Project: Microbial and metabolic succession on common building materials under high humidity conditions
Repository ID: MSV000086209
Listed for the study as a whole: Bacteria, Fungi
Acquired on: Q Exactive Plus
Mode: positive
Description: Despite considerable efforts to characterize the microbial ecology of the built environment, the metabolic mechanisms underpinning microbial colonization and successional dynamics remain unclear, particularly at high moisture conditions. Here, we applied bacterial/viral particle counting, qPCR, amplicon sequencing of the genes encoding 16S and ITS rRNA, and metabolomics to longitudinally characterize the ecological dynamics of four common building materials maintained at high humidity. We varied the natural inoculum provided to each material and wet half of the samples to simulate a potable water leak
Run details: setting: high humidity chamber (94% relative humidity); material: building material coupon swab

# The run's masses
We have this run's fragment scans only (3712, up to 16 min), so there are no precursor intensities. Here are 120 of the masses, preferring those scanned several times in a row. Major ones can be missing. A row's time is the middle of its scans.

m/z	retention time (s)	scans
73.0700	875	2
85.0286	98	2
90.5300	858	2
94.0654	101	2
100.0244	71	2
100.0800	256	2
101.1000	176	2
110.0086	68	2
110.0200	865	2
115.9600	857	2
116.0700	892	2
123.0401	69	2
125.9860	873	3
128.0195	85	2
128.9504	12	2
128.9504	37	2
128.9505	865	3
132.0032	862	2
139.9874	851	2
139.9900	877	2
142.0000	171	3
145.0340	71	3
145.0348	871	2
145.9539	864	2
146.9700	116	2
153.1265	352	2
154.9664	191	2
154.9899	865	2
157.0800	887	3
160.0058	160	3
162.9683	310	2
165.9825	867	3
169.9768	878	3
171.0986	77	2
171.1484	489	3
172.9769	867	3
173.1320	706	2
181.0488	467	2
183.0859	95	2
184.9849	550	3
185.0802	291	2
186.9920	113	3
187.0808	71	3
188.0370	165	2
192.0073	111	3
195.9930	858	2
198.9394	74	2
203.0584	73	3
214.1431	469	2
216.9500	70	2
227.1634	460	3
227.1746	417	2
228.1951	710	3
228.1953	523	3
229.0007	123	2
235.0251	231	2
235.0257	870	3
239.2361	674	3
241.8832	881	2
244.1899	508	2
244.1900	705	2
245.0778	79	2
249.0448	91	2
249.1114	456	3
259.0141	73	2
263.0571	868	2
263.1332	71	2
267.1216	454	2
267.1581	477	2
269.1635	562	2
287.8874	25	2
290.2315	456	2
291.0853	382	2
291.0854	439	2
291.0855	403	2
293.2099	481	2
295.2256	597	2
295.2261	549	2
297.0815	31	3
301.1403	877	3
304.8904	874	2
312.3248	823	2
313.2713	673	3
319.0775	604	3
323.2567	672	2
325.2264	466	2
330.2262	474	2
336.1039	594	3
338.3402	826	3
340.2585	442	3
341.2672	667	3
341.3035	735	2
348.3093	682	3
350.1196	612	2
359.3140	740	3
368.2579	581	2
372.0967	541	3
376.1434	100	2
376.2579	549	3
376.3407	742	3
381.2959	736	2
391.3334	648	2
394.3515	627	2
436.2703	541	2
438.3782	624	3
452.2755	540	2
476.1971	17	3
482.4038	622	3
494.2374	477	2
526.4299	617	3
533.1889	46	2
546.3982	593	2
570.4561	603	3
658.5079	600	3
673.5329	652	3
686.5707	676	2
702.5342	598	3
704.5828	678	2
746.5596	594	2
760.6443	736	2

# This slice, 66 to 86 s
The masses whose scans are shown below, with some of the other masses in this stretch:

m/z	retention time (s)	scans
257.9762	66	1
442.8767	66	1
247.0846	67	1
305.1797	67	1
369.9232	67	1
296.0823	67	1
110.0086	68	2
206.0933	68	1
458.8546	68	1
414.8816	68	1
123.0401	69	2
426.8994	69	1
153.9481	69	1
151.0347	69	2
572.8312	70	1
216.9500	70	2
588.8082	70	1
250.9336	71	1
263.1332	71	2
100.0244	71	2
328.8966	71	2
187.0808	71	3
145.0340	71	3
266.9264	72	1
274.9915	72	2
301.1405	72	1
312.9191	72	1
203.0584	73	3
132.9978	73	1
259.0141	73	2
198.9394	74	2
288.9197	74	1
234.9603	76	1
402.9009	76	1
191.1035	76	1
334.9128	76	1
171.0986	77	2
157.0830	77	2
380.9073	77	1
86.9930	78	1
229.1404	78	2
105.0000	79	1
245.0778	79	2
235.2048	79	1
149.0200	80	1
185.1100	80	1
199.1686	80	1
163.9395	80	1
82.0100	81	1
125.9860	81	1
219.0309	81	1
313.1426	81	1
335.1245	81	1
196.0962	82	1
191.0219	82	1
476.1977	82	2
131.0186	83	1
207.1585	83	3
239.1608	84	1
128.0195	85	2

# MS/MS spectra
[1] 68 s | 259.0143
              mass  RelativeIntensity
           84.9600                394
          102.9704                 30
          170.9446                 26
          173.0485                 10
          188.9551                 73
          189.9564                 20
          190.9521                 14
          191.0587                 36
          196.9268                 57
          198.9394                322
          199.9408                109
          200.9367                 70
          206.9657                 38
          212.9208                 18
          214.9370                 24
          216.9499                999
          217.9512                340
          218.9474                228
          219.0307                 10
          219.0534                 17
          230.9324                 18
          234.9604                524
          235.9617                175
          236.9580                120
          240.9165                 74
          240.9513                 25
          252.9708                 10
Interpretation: Reads as inorganic or metal-containing ion. (p = 0.80)

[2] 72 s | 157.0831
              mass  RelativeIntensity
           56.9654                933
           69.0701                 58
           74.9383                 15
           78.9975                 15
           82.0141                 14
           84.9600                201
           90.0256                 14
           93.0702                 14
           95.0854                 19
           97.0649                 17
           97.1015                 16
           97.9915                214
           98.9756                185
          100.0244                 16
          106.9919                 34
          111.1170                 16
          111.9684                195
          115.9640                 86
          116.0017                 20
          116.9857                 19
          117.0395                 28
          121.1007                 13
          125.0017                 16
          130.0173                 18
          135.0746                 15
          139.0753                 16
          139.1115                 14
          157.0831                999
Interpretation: Best ion formula, uncertain: C6H14NaO3+. A better scan would help confirm this. Much of the strong signal is not assigned to this ion.

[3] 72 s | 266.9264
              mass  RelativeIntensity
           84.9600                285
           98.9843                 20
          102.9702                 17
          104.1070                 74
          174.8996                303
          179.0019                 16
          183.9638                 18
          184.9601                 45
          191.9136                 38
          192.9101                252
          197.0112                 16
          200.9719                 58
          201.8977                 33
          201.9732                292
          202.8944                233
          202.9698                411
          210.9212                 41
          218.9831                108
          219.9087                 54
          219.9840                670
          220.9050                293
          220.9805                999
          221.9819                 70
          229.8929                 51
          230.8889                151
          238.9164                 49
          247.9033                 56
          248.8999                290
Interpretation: Reads as inorganic or metal-containing ion. (p = 0.80)

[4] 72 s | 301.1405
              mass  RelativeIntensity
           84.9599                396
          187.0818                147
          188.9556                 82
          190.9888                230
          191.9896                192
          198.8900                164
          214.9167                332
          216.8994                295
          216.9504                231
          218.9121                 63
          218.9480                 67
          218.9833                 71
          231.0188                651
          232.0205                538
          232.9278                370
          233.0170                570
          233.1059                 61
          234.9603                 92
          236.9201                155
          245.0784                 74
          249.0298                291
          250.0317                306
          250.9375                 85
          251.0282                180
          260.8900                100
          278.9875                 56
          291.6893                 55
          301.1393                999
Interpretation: Losses from the precursor: C4H8 to 245.0784.

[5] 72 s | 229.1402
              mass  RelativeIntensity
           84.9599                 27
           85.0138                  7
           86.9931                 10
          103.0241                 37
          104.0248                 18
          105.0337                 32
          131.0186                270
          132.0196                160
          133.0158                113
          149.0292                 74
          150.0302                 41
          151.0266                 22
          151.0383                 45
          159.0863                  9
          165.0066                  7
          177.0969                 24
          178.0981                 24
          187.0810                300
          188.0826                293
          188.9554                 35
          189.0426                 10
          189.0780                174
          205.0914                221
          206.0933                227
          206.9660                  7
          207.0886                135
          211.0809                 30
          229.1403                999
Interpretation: Best ion formula, uncertain: C10H22NaO4+. Another ion of the same compound would help confirm this. Much of the strong signal is not assigned to this ion.

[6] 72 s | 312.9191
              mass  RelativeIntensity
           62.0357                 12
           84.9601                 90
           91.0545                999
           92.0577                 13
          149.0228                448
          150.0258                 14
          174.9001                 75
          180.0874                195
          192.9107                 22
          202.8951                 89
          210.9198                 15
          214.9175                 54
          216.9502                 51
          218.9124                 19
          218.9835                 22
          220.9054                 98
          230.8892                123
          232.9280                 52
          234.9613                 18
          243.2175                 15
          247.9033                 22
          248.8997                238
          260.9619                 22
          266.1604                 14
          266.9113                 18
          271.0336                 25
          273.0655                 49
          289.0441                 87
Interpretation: Reads as inorganic or metal-containing ion. (p = 0.80)

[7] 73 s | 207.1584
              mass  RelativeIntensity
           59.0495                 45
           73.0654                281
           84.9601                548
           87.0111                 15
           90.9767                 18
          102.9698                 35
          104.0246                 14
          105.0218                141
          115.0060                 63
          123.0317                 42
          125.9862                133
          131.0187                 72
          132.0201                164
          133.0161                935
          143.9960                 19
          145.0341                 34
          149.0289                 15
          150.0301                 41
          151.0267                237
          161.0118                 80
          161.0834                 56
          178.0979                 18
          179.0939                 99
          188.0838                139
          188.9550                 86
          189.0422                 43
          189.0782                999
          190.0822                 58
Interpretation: The ion is C10H23O4+. A better scan would help confirm this. Much of the strong signal is not assigned to this ion.

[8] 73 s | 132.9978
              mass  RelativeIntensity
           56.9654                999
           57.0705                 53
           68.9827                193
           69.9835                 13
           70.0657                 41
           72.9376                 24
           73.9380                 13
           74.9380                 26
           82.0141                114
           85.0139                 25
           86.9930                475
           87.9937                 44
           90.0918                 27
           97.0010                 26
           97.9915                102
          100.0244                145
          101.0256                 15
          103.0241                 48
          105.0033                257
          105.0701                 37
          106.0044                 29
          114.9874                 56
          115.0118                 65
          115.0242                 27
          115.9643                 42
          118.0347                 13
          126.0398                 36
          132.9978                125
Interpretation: Reads as magnesium adduct ion (MgC2H5O5+). (p = 0.71)

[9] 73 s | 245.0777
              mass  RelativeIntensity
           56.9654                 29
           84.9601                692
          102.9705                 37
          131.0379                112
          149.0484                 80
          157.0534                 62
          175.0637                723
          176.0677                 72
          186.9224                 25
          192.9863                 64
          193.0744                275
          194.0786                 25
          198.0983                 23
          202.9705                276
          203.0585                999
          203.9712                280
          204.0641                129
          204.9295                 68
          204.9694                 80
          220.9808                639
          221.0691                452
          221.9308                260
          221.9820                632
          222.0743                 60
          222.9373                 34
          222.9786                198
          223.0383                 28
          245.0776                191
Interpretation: Best ion formula, uncertain: C12H14NaO4+. Another ion of the same compound would help confirm this. Much of the strong signal is not assigned to this ion.

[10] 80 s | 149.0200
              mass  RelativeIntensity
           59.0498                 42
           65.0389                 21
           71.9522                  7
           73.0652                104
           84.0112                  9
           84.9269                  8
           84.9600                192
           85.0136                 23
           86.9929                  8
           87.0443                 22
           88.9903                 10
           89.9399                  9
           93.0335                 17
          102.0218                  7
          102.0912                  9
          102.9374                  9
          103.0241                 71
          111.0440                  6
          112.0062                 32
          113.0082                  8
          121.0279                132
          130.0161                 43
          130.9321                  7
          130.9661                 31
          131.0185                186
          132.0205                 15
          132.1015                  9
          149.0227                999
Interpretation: Low-mass fragments fit 65.0389 C5H5+.

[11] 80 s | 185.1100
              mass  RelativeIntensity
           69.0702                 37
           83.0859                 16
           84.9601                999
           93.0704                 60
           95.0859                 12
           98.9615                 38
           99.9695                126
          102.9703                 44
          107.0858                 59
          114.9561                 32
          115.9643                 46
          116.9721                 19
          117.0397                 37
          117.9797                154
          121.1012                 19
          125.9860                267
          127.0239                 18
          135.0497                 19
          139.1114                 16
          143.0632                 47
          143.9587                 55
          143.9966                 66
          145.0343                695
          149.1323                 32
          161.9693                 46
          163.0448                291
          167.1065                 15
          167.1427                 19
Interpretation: Low-mass fragments fit 107.0858 C8H11+, 93.0704 C7H9+.

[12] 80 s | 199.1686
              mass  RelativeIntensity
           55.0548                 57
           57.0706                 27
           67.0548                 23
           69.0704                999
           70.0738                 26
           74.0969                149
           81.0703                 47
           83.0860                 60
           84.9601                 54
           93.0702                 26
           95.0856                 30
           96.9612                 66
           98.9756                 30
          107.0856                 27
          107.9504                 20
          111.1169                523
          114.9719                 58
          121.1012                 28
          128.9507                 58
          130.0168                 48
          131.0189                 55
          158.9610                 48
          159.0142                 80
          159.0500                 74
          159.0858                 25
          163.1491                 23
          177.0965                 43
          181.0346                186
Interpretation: C12H23O2+; most likely C12H22O2 as [M+H]+. No structure assigned. A better scan would help confirm this. (p = 0.82).
Annotated peaks: 55.0548 C4H7+ loss of C8H16O2; 69.0704 C5H9+ loss of C7H14O2; 81.0703 C6H9+ loss of C6H14O2; 83.0860 C6H11+ loss of C6H12O2; 111.1169 C8H15+ loss of C4H8O2

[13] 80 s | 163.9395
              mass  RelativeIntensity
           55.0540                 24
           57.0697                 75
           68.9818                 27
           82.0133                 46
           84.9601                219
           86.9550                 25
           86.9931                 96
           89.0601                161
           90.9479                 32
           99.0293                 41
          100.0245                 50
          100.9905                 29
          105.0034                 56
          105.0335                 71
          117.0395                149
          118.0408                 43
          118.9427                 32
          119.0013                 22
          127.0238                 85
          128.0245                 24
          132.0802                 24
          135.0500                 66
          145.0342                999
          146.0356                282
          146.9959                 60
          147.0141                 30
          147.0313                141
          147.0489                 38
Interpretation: Unknown.

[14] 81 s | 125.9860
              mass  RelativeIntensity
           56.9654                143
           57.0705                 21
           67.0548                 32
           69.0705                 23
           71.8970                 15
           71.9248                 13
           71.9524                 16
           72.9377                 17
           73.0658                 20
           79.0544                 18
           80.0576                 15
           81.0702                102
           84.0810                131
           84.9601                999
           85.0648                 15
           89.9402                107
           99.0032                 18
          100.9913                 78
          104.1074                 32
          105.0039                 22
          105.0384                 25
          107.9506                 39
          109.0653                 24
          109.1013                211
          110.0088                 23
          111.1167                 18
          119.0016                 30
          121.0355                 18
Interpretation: Reads as calcium adduct ion (CaC3H4NO2+). (p = 0.79)

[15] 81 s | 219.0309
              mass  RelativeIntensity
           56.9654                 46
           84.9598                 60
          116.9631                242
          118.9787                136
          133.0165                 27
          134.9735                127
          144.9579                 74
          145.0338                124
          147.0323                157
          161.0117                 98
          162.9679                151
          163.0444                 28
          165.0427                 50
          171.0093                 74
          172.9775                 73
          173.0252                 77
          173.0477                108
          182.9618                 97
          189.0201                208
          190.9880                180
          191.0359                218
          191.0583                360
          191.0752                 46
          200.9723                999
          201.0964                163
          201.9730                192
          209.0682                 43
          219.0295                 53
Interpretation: Losses from the precursor: CO to 191.0359, CH2O to 189.0201, C4H8 to 162.9679.

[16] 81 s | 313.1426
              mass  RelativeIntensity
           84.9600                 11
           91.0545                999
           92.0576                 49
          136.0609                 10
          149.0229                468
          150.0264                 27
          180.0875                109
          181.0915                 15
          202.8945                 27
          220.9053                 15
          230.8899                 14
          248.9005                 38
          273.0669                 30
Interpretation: Benzyl butyl phthalate, CCCCOC(=O)c1ccccc1C(=O)OCc1ccccc1 or a close isomer (C19H20O4, [M+H]+). (p = 0.96).
Annotated peaks: 91.0545 C7H7+; 149.0229 C8H5O3+ loss of C11H16O
Ranked candidates for C19H20O4 [M+H]+: Benzyl butyl phthalate, CCCCOC(=O)c1ccccc1C(=O)OCc1ccccc1 47%; something else 53%

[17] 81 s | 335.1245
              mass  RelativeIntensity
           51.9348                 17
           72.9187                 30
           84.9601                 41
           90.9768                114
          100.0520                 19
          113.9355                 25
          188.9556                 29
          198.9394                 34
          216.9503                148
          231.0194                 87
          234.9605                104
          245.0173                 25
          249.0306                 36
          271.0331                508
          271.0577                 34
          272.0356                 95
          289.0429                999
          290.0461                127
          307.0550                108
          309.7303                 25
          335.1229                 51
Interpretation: Elutes with scan 16, and the two masses fit one molecule, C19H20O4, as [M+H]+ there and [M+Na]+ here. So this ion is probably C19H20NaO4+.

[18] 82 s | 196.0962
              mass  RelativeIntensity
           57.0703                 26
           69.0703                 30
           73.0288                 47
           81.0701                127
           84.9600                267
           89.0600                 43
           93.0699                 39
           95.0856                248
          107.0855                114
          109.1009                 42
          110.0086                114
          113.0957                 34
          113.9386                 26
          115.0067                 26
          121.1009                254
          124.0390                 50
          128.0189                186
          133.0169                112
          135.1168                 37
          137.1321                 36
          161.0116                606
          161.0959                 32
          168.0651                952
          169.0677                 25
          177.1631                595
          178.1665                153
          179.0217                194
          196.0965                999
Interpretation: C10H14NO3+; most likely C10H14NO3 as [M]+. No structure assigned.

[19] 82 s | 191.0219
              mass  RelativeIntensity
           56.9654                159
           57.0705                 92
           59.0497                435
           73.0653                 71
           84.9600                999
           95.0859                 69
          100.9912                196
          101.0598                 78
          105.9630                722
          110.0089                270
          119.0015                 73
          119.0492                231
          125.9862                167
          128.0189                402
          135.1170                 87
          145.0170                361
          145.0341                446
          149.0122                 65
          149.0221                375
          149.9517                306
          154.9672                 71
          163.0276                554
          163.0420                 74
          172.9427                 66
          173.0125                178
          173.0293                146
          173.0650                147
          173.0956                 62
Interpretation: Reads as calcium adduct ion (CaC5H11O5+). (p = 0.63)

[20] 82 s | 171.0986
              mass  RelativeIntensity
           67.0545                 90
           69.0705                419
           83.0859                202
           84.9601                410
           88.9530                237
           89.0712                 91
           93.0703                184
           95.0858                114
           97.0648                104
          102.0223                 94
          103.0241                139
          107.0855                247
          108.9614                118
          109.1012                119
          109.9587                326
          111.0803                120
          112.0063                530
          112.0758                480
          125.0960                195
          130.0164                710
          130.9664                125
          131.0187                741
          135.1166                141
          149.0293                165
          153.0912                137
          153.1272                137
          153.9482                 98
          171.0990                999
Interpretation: Best ion formula, uncertain: C7H16NaO3+. Another ion of the same compound would help confirm this. Much of the strong signal is not assigned to this ion.

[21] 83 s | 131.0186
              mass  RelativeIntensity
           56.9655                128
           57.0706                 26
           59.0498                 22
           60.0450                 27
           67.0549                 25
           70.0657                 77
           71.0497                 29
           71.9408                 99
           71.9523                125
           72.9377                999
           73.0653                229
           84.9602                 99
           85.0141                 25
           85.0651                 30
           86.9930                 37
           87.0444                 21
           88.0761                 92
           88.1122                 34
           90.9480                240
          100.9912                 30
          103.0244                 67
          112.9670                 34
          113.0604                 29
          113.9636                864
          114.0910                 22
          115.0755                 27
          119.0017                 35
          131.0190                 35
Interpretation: Reads as inorganic or metal-containing ion. (p = 0.80)

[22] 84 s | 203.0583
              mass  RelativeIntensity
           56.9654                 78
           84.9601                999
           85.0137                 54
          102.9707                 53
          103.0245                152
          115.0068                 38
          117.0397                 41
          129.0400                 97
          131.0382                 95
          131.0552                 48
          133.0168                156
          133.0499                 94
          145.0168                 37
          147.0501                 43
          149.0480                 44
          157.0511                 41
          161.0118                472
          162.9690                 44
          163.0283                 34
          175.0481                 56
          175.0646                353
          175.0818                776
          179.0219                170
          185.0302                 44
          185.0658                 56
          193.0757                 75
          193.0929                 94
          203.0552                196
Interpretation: Losses from the precursor: CO to 175.0646, C3H6 to 161.0118.

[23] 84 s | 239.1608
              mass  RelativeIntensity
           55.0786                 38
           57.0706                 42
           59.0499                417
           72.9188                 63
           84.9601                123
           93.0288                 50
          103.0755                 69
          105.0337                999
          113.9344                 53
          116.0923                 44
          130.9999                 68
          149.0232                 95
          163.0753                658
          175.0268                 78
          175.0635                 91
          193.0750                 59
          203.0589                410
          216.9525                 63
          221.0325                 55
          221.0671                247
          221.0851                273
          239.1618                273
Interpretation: Best ion formula, uncertain: C12H24NaO3+. The call may need more than this one scan.

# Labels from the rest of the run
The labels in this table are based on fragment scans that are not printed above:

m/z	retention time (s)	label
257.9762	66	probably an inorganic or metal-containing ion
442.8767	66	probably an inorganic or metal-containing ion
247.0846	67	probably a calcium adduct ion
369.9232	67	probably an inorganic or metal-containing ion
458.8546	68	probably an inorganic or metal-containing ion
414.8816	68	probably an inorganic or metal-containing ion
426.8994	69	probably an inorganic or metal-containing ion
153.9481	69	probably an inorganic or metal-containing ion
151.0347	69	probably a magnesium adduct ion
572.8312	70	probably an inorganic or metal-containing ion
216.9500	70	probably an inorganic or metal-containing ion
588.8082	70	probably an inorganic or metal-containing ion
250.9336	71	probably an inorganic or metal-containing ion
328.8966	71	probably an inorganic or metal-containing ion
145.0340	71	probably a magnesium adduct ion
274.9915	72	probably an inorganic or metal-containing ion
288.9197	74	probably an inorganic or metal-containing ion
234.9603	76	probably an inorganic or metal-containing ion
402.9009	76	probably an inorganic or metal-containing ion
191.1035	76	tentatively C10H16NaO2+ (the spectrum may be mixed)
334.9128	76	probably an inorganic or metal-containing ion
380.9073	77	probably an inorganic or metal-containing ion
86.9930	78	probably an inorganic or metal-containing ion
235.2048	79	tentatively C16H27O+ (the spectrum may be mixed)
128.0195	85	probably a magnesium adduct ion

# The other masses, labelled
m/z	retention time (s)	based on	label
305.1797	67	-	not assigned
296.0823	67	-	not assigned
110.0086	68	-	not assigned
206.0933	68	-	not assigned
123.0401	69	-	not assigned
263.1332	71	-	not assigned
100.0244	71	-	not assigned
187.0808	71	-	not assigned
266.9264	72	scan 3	probably an inorganic or metal-containing ion
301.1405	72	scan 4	not assigned
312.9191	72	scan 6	probably an inorganic or metal-containing ion
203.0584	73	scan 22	not assigned
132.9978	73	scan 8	probably a magnesium adduct ion
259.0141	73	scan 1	probably an inorganic or metal-containing ion
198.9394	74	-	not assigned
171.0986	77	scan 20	tentatively C7H16NaO3+ (the spectrum may be mixed)
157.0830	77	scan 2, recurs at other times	tentatively C6H14NaO3+ (the spectrum may be mixed) (perhaps background, or a peak's tail)
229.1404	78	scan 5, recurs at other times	tentatively C10H22NaO4+ (the spectrum may be mixed) (perhaps background, or a peak's tail)
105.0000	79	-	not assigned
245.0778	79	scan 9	tentatively C12H14NaO4+ (the spectrum may be mixed)
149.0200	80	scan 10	not assigned
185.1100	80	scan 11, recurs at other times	not assigned (perhaps background, or a peak's tail)
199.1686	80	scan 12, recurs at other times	probably C12H22O2 [M+H]+ (perhaps background, or a peak's tail)
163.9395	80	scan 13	not assigned
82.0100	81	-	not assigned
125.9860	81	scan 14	probably a calcium adduct ion
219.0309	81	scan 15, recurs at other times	not assigned (perhaps background, or a peak's tail)
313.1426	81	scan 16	Benzyl butyl phthalate or an isomer, C19H20O4 [M+H]+, usually a lab contaminant
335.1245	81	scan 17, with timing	probably [M+Na]+ of the molecule that gives 313.1426 (Benzyl butyl phthalate or an isomer), usually a lab contaminant
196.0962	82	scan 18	probably C10H14NO3 [M]+
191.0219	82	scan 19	probably a calcium adduct ion
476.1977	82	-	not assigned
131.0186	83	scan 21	probably an inorganic or metal-containing ion
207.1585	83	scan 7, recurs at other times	probably C10H23O4+ (the spectrum may be mixed) (perhaps background, or a peak's tail)
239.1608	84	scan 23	tentatively C12H24NaO3+

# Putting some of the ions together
- At 81 s, 2 masses probably come from one molecule, Benzyl butyl phthalate or an isomer (C19H20O4), usually a lab contaminant: 313.1426 [M+H]+ and 335.1245 [M+Na]+.